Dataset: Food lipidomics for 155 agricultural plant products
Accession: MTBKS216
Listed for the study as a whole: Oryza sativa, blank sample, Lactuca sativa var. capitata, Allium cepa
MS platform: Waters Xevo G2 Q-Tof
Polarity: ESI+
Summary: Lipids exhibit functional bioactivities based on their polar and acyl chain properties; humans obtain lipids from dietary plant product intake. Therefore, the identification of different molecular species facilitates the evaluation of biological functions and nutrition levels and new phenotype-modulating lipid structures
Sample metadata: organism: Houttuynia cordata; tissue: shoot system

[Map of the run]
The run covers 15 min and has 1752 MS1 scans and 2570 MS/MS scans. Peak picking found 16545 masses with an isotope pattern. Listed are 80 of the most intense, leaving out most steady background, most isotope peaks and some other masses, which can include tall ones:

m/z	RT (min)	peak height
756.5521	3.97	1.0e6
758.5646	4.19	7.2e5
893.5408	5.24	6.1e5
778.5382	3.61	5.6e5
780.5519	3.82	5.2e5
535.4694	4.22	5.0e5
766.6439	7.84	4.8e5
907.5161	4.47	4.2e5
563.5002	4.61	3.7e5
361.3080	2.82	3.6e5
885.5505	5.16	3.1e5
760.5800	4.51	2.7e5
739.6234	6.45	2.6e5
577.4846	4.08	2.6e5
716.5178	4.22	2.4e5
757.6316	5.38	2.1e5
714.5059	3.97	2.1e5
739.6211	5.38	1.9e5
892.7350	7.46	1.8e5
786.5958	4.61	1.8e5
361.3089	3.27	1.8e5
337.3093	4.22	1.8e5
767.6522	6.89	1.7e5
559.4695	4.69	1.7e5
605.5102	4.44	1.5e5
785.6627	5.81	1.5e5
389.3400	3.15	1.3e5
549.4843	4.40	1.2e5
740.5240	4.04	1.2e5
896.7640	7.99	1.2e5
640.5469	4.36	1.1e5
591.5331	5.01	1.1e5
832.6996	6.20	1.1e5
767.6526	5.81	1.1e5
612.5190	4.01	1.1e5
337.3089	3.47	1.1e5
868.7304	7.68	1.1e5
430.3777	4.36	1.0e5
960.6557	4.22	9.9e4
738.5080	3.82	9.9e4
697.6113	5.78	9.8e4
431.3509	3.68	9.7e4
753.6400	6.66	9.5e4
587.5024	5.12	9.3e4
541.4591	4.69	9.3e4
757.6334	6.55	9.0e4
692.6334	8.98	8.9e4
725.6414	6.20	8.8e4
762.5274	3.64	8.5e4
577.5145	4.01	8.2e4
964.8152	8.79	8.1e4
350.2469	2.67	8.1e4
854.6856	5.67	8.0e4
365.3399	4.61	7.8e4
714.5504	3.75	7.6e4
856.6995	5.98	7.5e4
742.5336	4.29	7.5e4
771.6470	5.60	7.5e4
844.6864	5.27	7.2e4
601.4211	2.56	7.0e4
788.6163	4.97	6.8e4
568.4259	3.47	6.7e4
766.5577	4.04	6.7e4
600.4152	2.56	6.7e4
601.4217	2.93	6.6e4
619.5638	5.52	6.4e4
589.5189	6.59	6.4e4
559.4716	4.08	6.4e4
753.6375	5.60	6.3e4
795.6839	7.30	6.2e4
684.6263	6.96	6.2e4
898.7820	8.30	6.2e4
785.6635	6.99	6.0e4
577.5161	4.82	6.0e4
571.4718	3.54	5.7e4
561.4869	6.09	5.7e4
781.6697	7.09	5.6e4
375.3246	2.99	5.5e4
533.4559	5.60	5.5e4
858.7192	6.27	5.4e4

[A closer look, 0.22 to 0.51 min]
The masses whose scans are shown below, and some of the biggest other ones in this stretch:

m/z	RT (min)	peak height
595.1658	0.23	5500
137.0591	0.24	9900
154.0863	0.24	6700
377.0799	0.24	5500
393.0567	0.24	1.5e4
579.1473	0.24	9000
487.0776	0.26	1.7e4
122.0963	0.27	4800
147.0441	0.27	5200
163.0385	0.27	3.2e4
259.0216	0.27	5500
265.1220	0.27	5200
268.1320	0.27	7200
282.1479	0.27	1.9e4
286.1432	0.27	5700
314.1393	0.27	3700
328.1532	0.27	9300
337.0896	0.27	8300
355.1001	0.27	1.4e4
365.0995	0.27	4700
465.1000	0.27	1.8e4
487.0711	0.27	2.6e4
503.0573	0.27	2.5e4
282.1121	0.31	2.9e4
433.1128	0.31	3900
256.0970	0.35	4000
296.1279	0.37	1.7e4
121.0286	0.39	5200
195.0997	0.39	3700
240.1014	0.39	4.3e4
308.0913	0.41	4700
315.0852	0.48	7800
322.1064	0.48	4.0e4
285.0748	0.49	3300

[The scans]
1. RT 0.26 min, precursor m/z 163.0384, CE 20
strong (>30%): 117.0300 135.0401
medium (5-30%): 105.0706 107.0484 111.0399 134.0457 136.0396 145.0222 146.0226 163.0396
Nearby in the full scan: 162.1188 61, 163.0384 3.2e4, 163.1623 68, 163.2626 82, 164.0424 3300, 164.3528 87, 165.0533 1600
Ion formula C9H7O3+; adduct and structure open. A better scan would help confirm this.

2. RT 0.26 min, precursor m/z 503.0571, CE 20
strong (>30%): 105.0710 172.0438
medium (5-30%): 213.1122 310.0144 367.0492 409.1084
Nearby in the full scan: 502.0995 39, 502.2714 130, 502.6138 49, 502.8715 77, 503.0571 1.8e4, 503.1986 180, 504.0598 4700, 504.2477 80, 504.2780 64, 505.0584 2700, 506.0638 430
Ion formula C21H20KO12+; adduct and structure open. Another ion of the same compound would help confirm this.

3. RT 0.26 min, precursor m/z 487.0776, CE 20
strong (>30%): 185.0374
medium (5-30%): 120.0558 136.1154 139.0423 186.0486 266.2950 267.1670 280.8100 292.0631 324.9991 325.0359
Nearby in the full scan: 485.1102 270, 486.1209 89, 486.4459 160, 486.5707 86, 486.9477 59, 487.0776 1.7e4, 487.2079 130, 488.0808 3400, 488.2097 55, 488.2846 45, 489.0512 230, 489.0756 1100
Likely formula C21H20O12 ([M+Na]+, ion C21H20NaO12+). Another ion of the same compound would help confirm this.

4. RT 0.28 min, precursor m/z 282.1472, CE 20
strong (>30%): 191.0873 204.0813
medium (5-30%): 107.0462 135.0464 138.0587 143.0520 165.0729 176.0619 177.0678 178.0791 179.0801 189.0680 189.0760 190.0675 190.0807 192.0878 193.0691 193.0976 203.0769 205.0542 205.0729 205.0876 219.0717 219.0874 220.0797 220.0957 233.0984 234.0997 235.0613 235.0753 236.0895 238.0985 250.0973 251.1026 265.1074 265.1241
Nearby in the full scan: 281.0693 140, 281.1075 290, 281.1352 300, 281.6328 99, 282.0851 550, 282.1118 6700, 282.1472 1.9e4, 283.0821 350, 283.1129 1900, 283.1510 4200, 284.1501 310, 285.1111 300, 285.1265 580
Likely formula C18H19NO2 ([M+H]+, ion C18H20NO2+). Much of the strong signal is not assigned to this ion.

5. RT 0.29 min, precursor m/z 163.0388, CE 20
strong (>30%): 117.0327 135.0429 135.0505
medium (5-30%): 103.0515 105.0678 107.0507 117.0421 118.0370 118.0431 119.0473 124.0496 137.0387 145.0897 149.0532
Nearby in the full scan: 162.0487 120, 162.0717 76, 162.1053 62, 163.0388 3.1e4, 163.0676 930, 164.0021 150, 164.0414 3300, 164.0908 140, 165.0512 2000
Tentative composition C9H7O3+.
Assigned peaks:
- m/z 135.0429 C8H7O2+ (loss of CO)
- m/z 119.0473 C8H7O+ (loss of CO2)
- m/z 117.0327 C8H5O+ (loss of CH2O2)
- m/z 107.0507 C7H7O+ (loss of C2O2)

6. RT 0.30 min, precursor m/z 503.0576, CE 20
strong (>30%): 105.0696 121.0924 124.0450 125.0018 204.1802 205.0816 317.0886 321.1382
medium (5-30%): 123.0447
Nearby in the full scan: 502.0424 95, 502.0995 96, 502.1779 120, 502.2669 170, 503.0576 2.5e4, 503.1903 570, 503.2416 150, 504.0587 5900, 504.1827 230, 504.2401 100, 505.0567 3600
Tentative composition C21H20KO12+. Another ion of the same compound would help confirm this.

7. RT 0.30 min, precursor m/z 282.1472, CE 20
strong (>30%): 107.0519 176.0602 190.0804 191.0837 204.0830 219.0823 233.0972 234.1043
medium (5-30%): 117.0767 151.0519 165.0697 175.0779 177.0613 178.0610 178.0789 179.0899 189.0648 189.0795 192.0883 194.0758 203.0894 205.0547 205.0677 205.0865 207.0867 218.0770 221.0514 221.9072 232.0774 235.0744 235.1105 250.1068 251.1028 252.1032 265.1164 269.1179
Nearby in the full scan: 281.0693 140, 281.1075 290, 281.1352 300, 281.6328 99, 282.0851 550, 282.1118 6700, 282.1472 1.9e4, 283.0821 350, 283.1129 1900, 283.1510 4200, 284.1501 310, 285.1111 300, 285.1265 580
Likely formula C18H19NO2 ([M+H]+, ion C18H20NO2+).
Candidates for C18H19NO2 [M+H]+, with the chance of each:
- COc1c(O)ccc2c1-c1cccc3c1C(C2)N(C)CC3, p=6%
- N-Nornuciferine hydrochloride(4846-19-9 free base), COc1cc2c3c(c1OC)-c1ccccc1CC3NCC2, p=6%
- something else, p=88%
Assigned peaks:
- m/z 235.1105 C17H15O+ (loss of CH5NO)
- m/z 233.0972 C17H13O+
- m/z 219.0823 C16H11O+
- m/z 204.0830 C15H10N+
- m/z 191.0837 C15H11+ (loss of C3H9NO2)
- m/z 165.0697 C13H9+ (loss of C5H11NO2)

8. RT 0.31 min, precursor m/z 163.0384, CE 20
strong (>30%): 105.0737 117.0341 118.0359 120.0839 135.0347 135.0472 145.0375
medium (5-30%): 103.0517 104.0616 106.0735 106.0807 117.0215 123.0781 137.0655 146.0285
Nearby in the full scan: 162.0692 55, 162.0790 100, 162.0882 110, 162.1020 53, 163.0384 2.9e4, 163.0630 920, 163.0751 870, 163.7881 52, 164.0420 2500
Tentative composition C9H7O3+. Much of the strong signal is not assigned to this ion.

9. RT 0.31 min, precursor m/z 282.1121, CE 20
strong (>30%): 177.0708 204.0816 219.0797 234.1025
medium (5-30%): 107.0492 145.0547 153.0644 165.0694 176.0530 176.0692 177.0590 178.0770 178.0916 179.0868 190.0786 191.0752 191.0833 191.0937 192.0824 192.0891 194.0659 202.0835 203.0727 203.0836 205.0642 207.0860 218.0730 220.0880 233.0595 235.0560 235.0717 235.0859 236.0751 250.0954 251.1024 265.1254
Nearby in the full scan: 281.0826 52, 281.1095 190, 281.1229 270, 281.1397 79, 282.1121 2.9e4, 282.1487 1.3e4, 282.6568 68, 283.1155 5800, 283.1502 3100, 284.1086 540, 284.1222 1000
Tentative composition C17H16NO3+. A better scan would help confirm this.
Assigned peaks:
- m/z 233.0595 C16H9O2+
- m/z 219.0797 C16H11O+ (loss of CH5NO2)
- m/z 205.0642 C15H9O+ (loss of C2H7NO2)
- m/z 204.0816 C15H10N+ (loss of C2H6O3)
- m/z 203.0836 C16H11+ (loss of CH5NO3)
- m/z 192.0824 C14H10N+ (loss of C3H6O3)
- m/z 191.0833 C15H11+ (loss of C2H5NO3)
- m/z 179.0868 C14H11+ (loss of C3H5NO3)
- m/z 177.0708 C14H9+ (loss of C3H7NO3)
- m/z 176.0692 C10H10NO2+ (loss of C7H6O)
- m/z 165.0694 C13H9+ (loss of C4H7NO3)
- m/z 107.0492 C7H7O+ (loss of C10H9NO2)

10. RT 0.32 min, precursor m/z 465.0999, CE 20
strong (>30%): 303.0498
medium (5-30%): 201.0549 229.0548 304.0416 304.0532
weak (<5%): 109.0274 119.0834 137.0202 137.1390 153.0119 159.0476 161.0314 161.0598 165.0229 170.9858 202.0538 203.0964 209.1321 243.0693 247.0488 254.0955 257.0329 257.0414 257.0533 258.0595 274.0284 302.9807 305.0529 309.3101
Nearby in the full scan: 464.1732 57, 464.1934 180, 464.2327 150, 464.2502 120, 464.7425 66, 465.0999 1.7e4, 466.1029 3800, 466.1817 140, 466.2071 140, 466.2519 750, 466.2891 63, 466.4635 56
C21H20O12, [M+H]+: Spiraeoside or an isomer (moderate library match). O=c1c(O)c(-c2ccc(OC3OC(CO)C(O)C(O)C3O)c(O)c2)oc2cc(O)cc(O)c12 Ambiguous: Hyperoside (O=c1c(OC2OC(CO)C(O)C(O)C2O)c(-c2ccc(O)c(O)c2)oc2cc(O)cc(O)c12) fits too.
Assigned peaks:
- m/z 303.0498 C15H11O7+ (loss of C6H10O5)
- m/z 257.0414 C14H9O5+
- m/z 229.0548 C6H13O9+
- m/z 161.0598 C10H9O2+

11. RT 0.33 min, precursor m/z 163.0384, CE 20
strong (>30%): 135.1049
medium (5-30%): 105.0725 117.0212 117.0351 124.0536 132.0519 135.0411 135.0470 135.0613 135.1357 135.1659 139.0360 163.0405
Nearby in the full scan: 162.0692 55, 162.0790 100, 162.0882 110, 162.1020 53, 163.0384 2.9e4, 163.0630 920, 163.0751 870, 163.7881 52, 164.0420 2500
Tentative composition C9H7O3+. A better scan would help confirm this. Much of the strong signal is not assigned to this ion.

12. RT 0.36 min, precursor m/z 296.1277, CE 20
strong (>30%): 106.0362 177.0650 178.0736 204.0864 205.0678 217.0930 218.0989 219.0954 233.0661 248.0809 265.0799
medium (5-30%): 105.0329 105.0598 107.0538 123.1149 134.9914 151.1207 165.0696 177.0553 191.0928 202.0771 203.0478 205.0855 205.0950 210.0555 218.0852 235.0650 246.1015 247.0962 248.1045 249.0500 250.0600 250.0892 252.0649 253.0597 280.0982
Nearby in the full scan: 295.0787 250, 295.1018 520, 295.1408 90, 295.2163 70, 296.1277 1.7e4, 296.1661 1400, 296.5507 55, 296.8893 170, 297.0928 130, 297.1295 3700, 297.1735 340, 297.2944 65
Tentative composition C18H18NO3+. Another ion of the same compound would help confirm this. Much of the strong signal is not assigned to this ion.

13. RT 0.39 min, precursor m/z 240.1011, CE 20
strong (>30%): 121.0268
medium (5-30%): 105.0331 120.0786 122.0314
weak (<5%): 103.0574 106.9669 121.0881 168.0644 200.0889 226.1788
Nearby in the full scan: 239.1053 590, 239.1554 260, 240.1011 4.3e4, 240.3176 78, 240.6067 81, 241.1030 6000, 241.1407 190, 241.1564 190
Tentative composition C15H14NO2+.
Assigned peaks:
- m/z 121.0268 C7H5O2+ (loss of C8H9N)
- m/z 105.0331 C7H5O+ (loss of C8H9NO)

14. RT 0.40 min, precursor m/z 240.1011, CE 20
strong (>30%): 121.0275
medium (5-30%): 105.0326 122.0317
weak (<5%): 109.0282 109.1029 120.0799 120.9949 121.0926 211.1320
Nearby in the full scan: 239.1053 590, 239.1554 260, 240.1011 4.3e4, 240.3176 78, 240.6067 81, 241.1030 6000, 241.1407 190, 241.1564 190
Tentative composition C15H14NO2+.
Assigned peaks:
- m/z 121.0275 C7H5O2+ (loss of C8H9N)
- m/z 105.0326 C7H5O+ (loss of C8H9NO)

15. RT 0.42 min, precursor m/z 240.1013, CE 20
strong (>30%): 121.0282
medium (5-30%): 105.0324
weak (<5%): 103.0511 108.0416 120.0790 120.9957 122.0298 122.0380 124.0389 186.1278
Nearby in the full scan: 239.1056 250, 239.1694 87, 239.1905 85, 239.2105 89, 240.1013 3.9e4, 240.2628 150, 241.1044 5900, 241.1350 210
Tentative composition C15H14NO2+.
Assigned peaks:
- m/z 121.0282 C7H5O2+ (loss of C8H9N)
- m/z 105.0324 C7H5O+ (loss of C8H9NO)

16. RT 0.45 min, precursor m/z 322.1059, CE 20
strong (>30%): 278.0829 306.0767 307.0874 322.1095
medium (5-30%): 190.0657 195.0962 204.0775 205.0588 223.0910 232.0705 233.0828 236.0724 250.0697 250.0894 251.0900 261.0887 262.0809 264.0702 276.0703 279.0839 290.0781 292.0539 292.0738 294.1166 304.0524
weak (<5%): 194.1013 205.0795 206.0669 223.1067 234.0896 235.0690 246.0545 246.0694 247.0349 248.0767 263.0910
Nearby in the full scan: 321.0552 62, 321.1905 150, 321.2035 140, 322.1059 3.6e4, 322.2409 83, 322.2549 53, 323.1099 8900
Ion formula C19H16NO4+; adduct and structure open.
Assigned peaks:
- m/z 322.1095 C19H16NO4+ precursor
- m/z 306.0767 C18H12NO4+ (loss of CH4)
- m/z 290.0781 C18H12NO3+ (loss of CH4O)
- m/z 278.0829 C17H12NO3+ (loss of C2H4O)
- m/z 261.0887 C18H13O2+ (loss of CH3NO2)
- m/z 236.0724 C15H10NO2+ (loss of C4H6O2)
- m/z 234.0896 C16H12NO+ (loss of C3H4O3)
- m/z 233.0828 C13H13O4+ (loss of C6H3N)
- m/z 190.0657 C14H8N+ (loss of C5H8O4)

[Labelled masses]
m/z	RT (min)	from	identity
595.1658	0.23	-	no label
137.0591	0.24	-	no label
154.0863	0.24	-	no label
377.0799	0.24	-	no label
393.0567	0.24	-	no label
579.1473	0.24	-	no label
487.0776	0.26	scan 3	probably C21H20O12 [M+Na]+
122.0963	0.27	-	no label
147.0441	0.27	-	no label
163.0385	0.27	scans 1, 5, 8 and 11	probably C9H7O3+
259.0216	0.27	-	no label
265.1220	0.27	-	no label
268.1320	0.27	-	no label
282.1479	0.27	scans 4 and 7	probably C18H19NO2 [M+H]+ (the spectrum may be mixed)
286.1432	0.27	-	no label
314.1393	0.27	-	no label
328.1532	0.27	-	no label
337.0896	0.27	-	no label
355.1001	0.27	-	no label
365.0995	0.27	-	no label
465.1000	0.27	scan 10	tentatively Spiraeoside or an isomer, C21H20O12 [M+H]+
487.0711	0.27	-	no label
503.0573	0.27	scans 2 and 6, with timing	probably [M+K]+ of the molecule that gives 465.1000 (tentatively Spiraeoside or an isomer)
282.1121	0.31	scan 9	tentatively C17H16NO3+
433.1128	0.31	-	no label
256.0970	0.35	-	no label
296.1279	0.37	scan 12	tentatively C18H18NO3+ (the spectrum may be mixed)
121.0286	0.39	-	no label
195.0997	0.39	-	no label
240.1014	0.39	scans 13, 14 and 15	tentatively C15H14NO2+
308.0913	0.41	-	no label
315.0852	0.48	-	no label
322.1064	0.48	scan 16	C19H16NO4+
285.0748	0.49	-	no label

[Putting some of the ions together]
- At 0.27 min, 2 masses probably come from one molecule, tentatively Spiraeoside or an isomer (C21H20O12): 465.1000 [M+H]+ and 503.0573 [M+K]+.